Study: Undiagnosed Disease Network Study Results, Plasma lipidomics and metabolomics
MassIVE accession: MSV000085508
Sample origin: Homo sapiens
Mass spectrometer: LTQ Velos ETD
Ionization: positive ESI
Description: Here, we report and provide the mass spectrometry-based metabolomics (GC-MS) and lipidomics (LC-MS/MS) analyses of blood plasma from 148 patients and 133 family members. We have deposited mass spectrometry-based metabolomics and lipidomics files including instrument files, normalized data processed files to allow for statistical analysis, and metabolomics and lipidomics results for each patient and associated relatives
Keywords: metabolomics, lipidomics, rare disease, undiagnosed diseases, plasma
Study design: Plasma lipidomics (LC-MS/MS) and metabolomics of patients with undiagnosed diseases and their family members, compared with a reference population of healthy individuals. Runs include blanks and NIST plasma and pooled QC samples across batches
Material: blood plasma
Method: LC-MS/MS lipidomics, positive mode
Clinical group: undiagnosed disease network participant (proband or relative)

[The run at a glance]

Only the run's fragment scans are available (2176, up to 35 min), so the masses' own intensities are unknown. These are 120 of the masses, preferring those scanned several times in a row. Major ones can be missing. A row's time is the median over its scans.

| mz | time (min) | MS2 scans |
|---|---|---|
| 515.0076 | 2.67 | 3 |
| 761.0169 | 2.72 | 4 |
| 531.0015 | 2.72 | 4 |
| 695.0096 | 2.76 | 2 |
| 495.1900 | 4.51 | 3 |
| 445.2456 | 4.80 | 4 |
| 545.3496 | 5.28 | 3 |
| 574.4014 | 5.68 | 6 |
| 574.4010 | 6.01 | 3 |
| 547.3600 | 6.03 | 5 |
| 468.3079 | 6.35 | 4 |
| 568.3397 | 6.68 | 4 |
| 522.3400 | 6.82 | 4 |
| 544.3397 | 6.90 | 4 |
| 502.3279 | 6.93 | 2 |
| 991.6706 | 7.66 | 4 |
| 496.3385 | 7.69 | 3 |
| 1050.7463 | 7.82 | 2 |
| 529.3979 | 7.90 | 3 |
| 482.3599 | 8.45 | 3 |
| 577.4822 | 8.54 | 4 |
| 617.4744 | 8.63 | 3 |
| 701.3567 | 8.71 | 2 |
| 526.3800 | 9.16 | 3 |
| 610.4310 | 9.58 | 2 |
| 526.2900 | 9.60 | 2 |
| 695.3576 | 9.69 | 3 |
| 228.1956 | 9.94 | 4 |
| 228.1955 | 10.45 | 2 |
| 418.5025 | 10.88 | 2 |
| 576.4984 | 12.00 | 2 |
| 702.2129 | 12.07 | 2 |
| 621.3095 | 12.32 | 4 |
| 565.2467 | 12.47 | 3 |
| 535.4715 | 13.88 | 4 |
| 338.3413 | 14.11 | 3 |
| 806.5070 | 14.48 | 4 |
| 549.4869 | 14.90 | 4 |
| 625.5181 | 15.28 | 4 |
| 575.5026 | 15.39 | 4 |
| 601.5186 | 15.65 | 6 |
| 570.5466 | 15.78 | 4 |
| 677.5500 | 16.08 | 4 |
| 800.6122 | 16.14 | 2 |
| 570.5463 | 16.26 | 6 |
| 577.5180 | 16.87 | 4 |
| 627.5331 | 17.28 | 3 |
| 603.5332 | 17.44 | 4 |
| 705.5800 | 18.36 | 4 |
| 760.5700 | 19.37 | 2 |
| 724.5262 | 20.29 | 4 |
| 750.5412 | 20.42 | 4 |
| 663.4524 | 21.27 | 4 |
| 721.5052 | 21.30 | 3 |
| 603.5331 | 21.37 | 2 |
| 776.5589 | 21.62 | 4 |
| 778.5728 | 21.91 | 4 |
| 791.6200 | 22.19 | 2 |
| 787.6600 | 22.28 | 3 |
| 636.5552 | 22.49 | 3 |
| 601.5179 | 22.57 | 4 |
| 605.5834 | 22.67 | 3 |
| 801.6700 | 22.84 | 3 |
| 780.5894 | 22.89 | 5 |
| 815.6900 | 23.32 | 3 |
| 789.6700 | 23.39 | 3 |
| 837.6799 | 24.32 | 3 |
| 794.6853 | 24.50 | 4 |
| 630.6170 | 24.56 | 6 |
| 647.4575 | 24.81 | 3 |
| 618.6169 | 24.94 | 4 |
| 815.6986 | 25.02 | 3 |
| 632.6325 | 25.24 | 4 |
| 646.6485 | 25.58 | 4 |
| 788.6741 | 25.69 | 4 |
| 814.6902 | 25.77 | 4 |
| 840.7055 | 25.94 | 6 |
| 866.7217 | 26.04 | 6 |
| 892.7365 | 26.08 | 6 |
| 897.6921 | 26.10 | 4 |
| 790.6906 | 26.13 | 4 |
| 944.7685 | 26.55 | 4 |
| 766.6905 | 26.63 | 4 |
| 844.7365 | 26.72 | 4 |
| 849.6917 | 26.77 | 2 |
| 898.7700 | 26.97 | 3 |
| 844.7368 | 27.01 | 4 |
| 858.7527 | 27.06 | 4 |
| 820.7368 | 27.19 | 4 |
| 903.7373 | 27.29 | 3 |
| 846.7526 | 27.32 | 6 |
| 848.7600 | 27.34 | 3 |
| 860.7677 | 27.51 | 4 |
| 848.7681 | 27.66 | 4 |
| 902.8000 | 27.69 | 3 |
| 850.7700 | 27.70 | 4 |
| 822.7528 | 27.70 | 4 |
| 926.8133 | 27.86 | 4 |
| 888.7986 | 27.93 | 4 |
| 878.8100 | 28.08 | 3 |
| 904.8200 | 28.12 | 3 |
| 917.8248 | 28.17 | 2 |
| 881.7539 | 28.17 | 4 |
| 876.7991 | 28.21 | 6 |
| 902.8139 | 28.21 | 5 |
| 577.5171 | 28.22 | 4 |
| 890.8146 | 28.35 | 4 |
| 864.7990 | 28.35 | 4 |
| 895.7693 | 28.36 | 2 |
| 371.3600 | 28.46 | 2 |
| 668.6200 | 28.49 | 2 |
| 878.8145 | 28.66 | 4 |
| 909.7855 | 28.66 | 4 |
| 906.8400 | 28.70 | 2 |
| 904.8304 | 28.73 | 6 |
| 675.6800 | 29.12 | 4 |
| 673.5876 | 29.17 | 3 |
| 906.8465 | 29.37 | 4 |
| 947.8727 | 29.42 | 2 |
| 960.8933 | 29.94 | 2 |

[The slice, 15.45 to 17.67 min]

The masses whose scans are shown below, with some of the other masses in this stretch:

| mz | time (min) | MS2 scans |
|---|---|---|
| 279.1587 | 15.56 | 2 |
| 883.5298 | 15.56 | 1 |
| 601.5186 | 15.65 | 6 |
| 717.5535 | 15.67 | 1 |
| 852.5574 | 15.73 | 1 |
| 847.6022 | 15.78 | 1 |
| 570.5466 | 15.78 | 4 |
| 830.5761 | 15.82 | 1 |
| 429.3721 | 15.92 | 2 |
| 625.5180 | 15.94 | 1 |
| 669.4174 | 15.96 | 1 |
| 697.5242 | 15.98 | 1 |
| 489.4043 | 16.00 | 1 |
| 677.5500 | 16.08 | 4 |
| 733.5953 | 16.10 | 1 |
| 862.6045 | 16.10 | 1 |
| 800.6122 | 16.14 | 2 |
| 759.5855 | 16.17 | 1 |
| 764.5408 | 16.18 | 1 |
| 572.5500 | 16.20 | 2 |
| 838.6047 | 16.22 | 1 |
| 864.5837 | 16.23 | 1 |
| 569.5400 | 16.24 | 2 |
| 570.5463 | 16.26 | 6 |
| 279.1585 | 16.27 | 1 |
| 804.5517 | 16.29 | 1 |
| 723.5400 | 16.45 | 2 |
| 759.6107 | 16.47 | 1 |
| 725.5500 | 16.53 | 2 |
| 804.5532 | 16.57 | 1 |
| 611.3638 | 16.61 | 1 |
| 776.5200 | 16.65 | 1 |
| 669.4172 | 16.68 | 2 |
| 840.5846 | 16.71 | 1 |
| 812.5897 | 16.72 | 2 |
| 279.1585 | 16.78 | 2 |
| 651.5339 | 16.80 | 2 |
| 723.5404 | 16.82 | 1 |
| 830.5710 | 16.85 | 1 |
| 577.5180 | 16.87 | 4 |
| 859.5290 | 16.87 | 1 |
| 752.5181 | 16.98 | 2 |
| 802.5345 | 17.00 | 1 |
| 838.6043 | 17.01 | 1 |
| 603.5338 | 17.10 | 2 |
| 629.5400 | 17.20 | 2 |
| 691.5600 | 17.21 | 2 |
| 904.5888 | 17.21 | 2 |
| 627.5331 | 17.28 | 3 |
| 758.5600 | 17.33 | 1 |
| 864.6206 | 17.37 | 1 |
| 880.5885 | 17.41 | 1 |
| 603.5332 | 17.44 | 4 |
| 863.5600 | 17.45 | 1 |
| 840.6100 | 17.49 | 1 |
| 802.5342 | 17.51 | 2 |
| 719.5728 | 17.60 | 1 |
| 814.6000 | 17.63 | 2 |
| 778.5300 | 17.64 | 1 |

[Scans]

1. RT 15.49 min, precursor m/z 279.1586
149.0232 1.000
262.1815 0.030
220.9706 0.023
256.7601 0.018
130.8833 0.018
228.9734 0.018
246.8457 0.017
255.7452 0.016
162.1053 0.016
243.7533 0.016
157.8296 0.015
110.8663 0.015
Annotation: Ion C16H23O4+, likely [M+H]+ of C16H22O4; structure open. Likely class: Benzene and substituted derivatives. This scan alone may not settle the call.
Structure candidates for C16H22O4 [M+H]+, most likely first:
- Dibutyl phthalate, CCCCOC(=O)c1ccccc1C(=O)OCCCC: 0.25
- Octyl hydrogen phthalate, CCCCCCCCOC(=O)c1ccccc1C(=O)O: 0.05
- Diisobutyl phthalate, CC(C)COC(=O)c1ccccc1C(=O)OCC(C)C: 0.05
- none of these: 0.65
Peak formulas, by exact mass:
- 149.0232 = C8H5O3+

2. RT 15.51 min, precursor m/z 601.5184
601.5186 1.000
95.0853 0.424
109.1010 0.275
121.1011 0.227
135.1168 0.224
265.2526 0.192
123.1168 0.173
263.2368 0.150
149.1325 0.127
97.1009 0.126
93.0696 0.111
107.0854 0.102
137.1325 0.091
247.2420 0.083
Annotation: Ion C39H69O4+, likely [M+H-H2O]+ of C39H70O5; structure open.
Peak formulas, by exact mass:
- 601.5186 = C39H69O4+ (precursor)
- 265.2526 = C18H33O+
- 263.2368 = C18H31O+
- 247.2420 = C18H31+
- 149.1325 = C11H17+
- 137.1325 = C10H17+
- 135.1168 = C10H15+
- 123.1168 = C9H15+
- 121.1011 = C9H13+
- 109.1010 = C8H13+
- 107.0854 = C8H11+
- 97.1009 = C7H13+
- 95.0853 = C7H11+
- 93.0696 = C7H9+

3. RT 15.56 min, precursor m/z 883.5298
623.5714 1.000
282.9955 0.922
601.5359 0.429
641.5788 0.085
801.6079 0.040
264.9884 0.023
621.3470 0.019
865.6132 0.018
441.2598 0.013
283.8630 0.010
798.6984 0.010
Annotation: Ion formula probably C47H80O13P+. This scan alone may not settle the call.

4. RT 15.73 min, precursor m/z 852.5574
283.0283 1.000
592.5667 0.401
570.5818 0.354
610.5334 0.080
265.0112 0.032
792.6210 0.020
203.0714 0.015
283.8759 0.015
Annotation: Ion formula probably C48H79NNaO10+. Another ion of the same compound would help confirm this.

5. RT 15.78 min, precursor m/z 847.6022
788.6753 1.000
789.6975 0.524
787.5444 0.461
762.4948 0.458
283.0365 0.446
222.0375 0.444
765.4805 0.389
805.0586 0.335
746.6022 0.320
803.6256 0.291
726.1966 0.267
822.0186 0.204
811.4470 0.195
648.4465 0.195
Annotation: Ion formula probably C48H83N2O10+. This scan alone may not settle the call.

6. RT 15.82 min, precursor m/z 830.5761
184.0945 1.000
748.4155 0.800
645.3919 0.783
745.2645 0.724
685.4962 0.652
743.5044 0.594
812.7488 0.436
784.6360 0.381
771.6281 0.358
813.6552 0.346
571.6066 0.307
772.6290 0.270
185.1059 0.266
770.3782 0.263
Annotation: Ion formula probably C48H80NO10+. Another ion of the same compound would help confirm this.

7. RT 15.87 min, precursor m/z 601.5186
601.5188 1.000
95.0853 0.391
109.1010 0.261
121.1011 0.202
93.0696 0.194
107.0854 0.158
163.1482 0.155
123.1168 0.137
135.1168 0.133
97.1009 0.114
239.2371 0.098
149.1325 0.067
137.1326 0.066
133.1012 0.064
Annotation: Ion C39H69O4+, likely [M+H-H2O]+ of C39H70O5; structure open.
Peak formulas, by exact mass:
- 601.5188 = C39H69O4+ (precursor)
- 239.2371 = C16H31O+
- 163.1482 = C12H19+
- 149.1325 = C11H17+
- 137.1326 = C10H17+
- 135.1168 = C10H15+
- 133.1012 = C10H13+
- 123.1168 = C9H15+
- 121.1011 = C9H13+
- 109.1010 = C8H13+
- 107.0854 = C8H11+
- 97.1009 = C7H13+
- 95.0853 = C7H11+
- 93.0696 = C7H9+

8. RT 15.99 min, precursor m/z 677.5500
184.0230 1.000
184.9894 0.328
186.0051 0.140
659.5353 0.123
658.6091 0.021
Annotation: Likely inorganic or metal-containing ion. This scan alone may not settle the call.

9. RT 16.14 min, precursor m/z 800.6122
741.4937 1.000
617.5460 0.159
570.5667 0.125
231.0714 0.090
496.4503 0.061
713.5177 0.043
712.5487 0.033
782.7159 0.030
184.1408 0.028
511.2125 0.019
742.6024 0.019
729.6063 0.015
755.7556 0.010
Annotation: Ion formula probably C45H87NO8P+. This scan alone may not settle the call. Some main peaks are unassigned, so the spectrum may be mixed.

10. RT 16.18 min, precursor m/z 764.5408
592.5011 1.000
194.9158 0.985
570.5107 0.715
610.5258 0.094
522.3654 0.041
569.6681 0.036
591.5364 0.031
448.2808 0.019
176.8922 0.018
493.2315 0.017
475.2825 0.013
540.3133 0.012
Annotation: Ion formula probably C40H79NO10P+. This scan alone may not settle the call.

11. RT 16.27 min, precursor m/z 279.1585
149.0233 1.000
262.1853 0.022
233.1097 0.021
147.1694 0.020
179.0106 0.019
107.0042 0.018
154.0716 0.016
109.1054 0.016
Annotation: Ion C16H23O4+, likely [M+H]+ of C16H22O4; structure open. Likely class: Benzene and substituted derivatives.
Structure candidates for C16H22O4 [M+H]+, most likely first:
- Diisobutyl phthalate, CC(C)COC(=O)c1ccccc1C(=O)OCC(C)C: 0.29
- Dibutyl phthalate, CCCCOC(=O)c1ccccc1C(=O)OCCCC: 0.08
- Octyl hydrogen phthalate, CCCCCCCCOC(=O)c1ccccc1C(=O)O: 0.05
- none of these: 0.58
Peak formulas, by exact mass:
- 149.0233 = C8H5O3+

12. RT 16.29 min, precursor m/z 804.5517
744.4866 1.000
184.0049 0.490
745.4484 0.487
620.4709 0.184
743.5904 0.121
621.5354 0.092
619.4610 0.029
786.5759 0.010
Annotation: Ion formula probably C46H79NO8P+. This scan alone may not settle the call. Some main peaks are unassigned, so the spectrum may be mixed.

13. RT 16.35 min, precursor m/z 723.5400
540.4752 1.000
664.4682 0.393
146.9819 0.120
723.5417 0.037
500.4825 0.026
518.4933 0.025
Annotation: A weak lead: SM 34:2;O2, C39H77N2O6P, [M+Na]+.
Peak formulas, by exact mass:
- 723.5417 = C39H77N2NaO6P+ (precursor)
- 664.4682 = C36H68NNaO6P+ (C3H9N lost)
- 146.9819 = C2H5NaO4P+

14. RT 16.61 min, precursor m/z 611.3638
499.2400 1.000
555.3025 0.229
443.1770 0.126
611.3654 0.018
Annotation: Ion formula probably C40H52O3P+. Likely class: Benzene and substituted derivatives.
Structure candidates for C40H51O3P [M+H]+, most likely first:
- CC(C)(C)c1ccc(OP(Oc2ccc(-c3ccccc3)cc2)Oc2ccc(C(C)(C)C)cc2C(C)(C)C)c(C(C)(C)C)c1 (in silico): 0.10
- none of these: 0.90
Peak formulas, by exact mass:
- 611.3654 = C40H52O3P+ (precursor)
- 555.3025 = C36H44O3P+ (C4H8 lost)
- 499.2400 = C32H36O3P+
- 443.1770 = C28H28O3P+

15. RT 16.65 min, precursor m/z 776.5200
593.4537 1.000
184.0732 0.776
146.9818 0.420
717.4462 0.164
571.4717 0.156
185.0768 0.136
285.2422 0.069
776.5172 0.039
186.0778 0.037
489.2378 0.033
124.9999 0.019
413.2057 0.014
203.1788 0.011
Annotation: A weak lead: PC 34:4, C42H76NO8P, [M+Na]+.
Peak formulas, by exact mass:
- 776.5172 = C42H76NNaO8P+ (precursor)
- 717.4462 = C39H67NaO8P+ (C3H9N lost)
- 571.4717 = C37H63O4+
- 285.2422 = C17H33O3+
- 146.9818 = C2H5NaO4P+

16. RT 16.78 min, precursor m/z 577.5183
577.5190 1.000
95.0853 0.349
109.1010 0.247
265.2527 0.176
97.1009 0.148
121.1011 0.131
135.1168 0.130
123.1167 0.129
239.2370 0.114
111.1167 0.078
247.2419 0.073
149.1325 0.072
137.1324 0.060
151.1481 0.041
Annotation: The ion is C37H69O4+. Likely class: Glycerolipids.
Peak formulas, by exact mass:
- 577.5190 = C37H69O4+ (precursor)
- 265.2527 = C18H33O+
- 247.2419 = C18H31+
- 239.2370 = C16H31O+
- 151.1481 = C11H19+
- 149.1325 = C11H17+
- 137.1324 = C10H17+
- 135.1168 = C10H15+
- 123.1167 = C9H15+
- 121.1011 = C9H13+
- 111.1167 = C8H15+
- 109.1010 = C8H13+
- 97.1009 = C7H13+
- 95.0853 = C7H11+

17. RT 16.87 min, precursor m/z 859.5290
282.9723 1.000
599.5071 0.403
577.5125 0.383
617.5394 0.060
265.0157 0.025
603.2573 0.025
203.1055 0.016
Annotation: A weak lead: PI 36:4, C45H79O13P, [M+H]+. This scan alone may not settle the call.

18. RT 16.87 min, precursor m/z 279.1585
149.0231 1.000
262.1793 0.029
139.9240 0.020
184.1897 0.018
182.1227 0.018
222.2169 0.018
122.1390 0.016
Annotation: Ion C16H23O4+, likely [M+H]+ of C16H22O4; structure open. Likely class: Benzene and substituted derivatives.
Structure candidates for C16H22O4 [M+H]+, most likely first:
- Dibutyl phthalate, CCCCOC(=O)c1ccccc1C(=O)OCCCC: 0.29
- Diisobutyl phthalate, CC(C)COC(=O)c1ccccc1C(=O)OCC(C)C: 0.08
- Octyl hydrogen phthalate, CCCCCCCCOC(=O)c1ccccc1C(=O)O: 0.06
- none of these: 0.57
Peak formulas, by exact mass:
- 149.0231 = C8H5O3+

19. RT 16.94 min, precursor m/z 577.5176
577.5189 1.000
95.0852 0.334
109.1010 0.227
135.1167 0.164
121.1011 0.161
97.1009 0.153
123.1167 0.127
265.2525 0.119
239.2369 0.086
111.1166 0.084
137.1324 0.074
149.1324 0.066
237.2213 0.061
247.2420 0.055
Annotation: The ion is C37H69O4+. Likely class: Glycerolipids.
Peak formulas, by exact mass:
- 577.5189 = C37H69O4+ (precursor)
- 265.2525 = C18H33O+
- 247.2420 = C18H31+
- 239.2369 = C16H31O+
- 237.2213 = C16H29O+
- 149.1324 = C11H17+
- 137.1324 = C10H17+
- 135.1167 = C10H15+
- 123.1167 = C9H15+
- 121.1011 = C9H13+
- 111.1166 = C8H15+
- 109.1010 = C8H13+
- 97.1009 = C7H13+
- 95.0852 = C7H11+

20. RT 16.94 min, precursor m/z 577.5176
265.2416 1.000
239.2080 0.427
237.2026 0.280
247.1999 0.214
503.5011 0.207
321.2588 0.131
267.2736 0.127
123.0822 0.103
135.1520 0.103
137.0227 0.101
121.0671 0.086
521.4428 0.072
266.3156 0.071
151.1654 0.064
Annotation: The ion is C37H69O4+. This scan alone may not settle the call.

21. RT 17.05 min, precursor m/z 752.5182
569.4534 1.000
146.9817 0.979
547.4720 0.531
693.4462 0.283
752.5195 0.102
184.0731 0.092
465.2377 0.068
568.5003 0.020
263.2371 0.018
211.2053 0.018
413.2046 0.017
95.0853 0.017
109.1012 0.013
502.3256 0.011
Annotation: Ion C40H76NNaO8P+, likely [M+Na]+ of C40H76NO8P; structure open. Likely class: Glycerophospholipids.
Peak formulas, by exact mass:
- 752.5195 = C40H76NNaO8P+ (precursor)
- 693.4462 = C37H67NaO8P+ (C3H9N lost)
- 547.4720 = C35H63O4+
- 465.2377 = C23H39NaO6P+
- 146.9817 = C2H5NaO4P+

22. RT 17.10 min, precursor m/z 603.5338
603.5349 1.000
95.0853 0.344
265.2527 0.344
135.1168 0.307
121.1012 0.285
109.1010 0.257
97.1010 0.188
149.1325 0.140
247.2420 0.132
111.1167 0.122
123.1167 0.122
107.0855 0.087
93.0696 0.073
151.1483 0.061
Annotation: Ion C39H71O4+, likely [M+H-H2O]+ of C39H72O5; structure open. Likely class: Glycerolipids.
Peak formulas, by exact mass:
- 603.5349 = C39H71O4+ (precursor)
- 265.2527 = C18H33O+
- 247.2420 = C18H31+
- 151.1483 = C11H19+
- 149.1325 = C11H17+
- 135.1168 = C10H15+
- 123.1167 = C9H15+
- 121.1012 = C9H13+
- 111.1167 = C8H15+
- 109.1010 = C8H13+
- 107.0855 = C8H11+
- 97.1010 = C7H13+
- 95.0853 = C7H11+
- 93.0696 = C7H9+

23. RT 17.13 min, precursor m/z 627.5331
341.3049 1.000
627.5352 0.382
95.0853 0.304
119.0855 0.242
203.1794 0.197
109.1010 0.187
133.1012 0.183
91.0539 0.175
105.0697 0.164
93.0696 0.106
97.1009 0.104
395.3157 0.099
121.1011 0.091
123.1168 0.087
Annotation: Ion formula probably C41H71O4+.
Peak formulas, by exact mass:
- 627.5352 = C41H71O4+ (precursor)
- 395.3157 = C24H43O4+
- 341.3049 = C21H41O3+
- 203.1794 = C15H23+
- 133.1012 = C10H13+
- 123.1168 = C9H15+
- 121.1011 = C9H13+
- 119.0855 = C9H11+
- 109.1010 = C8H13+
- 105.0697 = C8H9+
- 97.1009 = C7H13+
- 95.0853 = C7H11+
- 93.0696 = C7H9+
- 91.0539 = C7H7+

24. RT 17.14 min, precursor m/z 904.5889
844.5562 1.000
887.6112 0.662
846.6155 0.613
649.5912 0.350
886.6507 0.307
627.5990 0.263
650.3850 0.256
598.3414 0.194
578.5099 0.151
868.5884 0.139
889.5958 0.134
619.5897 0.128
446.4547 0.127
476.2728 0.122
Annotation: Ion formula probably C47H87NO13P+. This scan alone may not settle the call. Some main peaks are unassigned, so the spectrum may be mixed.

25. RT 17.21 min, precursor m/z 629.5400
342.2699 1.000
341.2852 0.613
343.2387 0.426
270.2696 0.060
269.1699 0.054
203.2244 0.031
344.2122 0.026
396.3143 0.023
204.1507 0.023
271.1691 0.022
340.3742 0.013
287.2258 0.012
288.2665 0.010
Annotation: Ion formula probably C41H71O4+. The selected precursor is its M+2 isotope peak.

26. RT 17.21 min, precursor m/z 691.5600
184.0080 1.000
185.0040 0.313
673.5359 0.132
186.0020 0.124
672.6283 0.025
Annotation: Likely inorganic or metal-containing ion. This scan alone may not settle the call.

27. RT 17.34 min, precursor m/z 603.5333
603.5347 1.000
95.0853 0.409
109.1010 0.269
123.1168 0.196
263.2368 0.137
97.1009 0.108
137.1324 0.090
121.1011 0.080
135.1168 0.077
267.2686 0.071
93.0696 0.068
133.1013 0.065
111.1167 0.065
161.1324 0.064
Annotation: Ion C39H71O4+, likely [M+H-H2O]+ of C39H72O5; structure open. Likely class: Glycerolipids.
Peak formulas, by exact mass:
- 603.5347 = C39H71O4+ (precursor)
- 267.2686 = C18H35O+
- 263.2368 = C18H31O+
- 161.1324 = C12H17+
- 137.1324 = C10H17+
- 135.1168 = C10H15+
- 133.1013 = C10H13+
- 123.1168 = C9H15+
- 121.1011 = C9H13+
- 111.1167 = C8H15+
- 109.1010 = C8H13+
- 97.1009 = C7H13+
- 95.0853 = C7H11+
- 93.0696 = C7H9+

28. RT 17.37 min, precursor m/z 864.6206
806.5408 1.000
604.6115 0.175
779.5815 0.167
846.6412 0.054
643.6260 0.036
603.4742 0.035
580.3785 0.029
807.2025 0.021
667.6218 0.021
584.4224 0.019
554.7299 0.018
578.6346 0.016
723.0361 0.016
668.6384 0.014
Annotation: Ion formula probably C46H90NO11S+. This scan alone may not settle the call.
Peak formulas, by exact mass:
- 806.5408 = C42H80NO11S+ (C4H10 lost)

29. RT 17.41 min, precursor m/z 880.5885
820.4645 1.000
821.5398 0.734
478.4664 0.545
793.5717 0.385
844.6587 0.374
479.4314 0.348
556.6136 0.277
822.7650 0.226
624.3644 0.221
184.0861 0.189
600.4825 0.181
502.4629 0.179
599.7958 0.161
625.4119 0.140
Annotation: Ion formula probably C45H87NO13P+. This scan alone may not settle the call.
Peak formulas, by exact mass:
- 821.5398 = C42H80NO12P+•
- 793.5717 = C45H79NO10+•
- 600.4825 = C34H66NO7+
- 502.4629 = C33H60NO2+

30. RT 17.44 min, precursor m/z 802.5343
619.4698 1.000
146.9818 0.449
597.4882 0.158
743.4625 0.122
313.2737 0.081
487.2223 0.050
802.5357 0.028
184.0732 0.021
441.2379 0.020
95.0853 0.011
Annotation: Ion C44H78NNaO8P+, likely [M+Na]+ of C44H78NO8P; structure open. Likely class: Glycerophospholipids.
Peak formulas, by exact mass:
- 802.5357 = C44H78NNaO8P+ (precursor)
- 743.4625 = C41H69NaO8P+ (C3H9N lost)
- 597.4882 = C39H65O4+
- 487.2223 = C25H37NaO6P+
- 313.2737 = C19H37O3+
- 146.9818 = C2H5NaO4P+

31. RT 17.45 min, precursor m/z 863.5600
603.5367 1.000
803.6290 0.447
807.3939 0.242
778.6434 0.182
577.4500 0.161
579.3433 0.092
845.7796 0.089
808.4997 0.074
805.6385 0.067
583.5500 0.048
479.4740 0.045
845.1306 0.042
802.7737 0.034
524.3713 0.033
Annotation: Ion formula probably C45H84O13P+. This scan alone may not settle the call.

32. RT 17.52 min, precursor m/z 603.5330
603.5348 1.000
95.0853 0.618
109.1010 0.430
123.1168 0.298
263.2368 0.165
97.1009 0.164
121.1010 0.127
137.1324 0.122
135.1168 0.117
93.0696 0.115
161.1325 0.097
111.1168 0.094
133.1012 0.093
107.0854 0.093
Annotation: Ion C39H71O4+, likely [M+H-H2O]+ of C39H72O5; structure open. Likely class: Glycerolipids.
Peak formulas, by exact mass:
- 603.5348 = C39H71O4+ (precursor)
- 263.2368 = C18H31O+
- 161.1325 = C12H17+
- 137.1324 = C10H17+
- 135.1168 = C10H15+
- 133.1012 = C10H13+
- 123.1168 = C9H15+
- 121.1010 = C9H13+
- 111.1168 = C8H15+
- 109.1010 = C8H13+
- 107.0854 = C8H11+
- 97.1009 = C7H13+
- 95.0853 = C7H11+
- 93.0696 = C7H9+

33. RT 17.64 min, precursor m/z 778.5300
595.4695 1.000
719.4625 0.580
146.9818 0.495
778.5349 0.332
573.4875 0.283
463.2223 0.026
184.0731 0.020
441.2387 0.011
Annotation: Ion formula probably C42H78NNaO8P+. Likely class: Glycerophospholipids.
Peak formulas, by exact mass:
- 778.5349 = C42H78NNaO8P+ (precursor)
- 719.4625 = C39H69NaO8P+ (C3H9N lost)
- 573.4875 = C37H65O4+
- 146.9818 = C2H5NaO4P+

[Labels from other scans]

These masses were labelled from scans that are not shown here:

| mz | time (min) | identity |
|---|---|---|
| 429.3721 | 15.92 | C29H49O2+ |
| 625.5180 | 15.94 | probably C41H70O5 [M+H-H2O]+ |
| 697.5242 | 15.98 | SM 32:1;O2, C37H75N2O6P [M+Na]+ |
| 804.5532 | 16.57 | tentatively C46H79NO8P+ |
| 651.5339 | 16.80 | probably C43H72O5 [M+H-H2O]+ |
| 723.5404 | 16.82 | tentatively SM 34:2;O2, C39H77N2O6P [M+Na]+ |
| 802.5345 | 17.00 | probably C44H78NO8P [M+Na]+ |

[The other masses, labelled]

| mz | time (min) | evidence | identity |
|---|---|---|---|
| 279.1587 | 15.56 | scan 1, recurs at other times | probably C16H22O4 [M+H]+ (perhaps background, or a peak's tail) |
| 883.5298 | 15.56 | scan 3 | tentatively C47H80O13P+ |
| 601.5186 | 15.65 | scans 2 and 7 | probably C39H70O5 [M+H-H2O]+ |
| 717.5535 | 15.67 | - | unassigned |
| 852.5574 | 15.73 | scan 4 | tentatively C48H79NNaO10+ |
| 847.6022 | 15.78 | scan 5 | tentatively C48H83N2O10+ |
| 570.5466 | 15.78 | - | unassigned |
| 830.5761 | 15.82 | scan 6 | tentatively C48H80NO10+ |
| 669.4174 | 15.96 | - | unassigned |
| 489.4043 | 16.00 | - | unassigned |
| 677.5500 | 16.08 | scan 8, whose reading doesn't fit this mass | unassigned |
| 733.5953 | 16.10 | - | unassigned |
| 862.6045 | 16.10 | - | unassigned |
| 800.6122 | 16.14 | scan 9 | tentatively C45H87NO8P+ (the spectrum may be mixed) |
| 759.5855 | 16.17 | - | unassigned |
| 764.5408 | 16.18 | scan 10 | tentatively C40H79NO10P+ |
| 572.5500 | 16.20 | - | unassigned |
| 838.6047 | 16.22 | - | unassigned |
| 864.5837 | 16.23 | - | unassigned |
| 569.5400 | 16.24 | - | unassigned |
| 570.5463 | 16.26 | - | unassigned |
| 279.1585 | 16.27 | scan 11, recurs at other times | probably C16H22O4 [M+H]+ (perhaps background, or a peak's tail) |
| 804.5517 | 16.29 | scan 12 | tentatively C46H79NO8P+ (the spectrum may be mixed) |
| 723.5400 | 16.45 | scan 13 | tentatively SM 34:2;O2, C39H77N2O6P [M+Na]+ |
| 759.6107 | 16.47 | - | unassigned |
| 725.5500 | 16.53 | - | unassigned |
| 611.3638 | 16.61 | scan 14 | tentatively C40H52O3P+ |
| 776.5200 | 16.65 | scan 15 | tentatively PC 34:4, C42H76NO8P [M+Na]+ |
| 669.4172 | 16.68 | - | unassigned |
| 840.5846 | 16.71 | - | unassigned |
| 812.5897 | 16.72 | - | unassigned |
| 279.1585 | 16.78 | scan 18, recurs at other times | probably C16H22O4 [M+H]+ (perhaps background, or a peak's tail) |
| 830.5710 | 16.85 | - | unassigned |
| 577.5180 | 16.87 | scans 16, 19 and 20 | C37H69O4+ |
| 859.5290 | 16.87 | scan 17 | tentatively PI 36:4, C45H79O13P [M+H]+ |
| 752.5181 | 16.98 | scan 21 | probably C40H76NO8P [M+Na]+ |
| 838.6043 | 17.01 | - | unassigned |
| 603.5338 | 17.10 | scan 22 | probably C39H72O5 [M+H-H2O]+ |
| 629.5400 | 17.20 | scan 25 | perhaps an isotope peak of C41H71O4+ |
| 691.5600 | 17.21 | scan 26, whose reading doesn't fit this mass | unassigned |
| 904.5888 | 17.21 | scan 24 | tentatively C47H87NO13P+ (the spectrum may be mixed) |
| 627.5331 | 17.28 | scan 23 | tentatively C41H71O4+ |
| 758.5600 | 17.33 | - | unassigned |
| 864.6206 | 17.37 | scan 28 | tentatively C46H90NO11S+ |
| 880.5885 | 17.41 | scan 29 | tentatively C45H87NO13P+ |
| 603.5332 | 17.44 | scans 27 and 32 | probably C39H72O5 [M+H-H2O]+ |
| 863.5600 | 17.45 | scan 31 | tentatively C45H84O13P+ |
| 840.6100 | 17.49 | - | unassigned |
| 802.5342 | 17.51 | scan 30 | probably C44H78NO8P [M+Na]+ |
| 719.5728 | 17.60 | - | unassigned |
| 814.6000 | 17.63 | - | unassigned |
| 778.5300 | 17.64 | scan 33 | tentatively C42H78NNaO8P+ |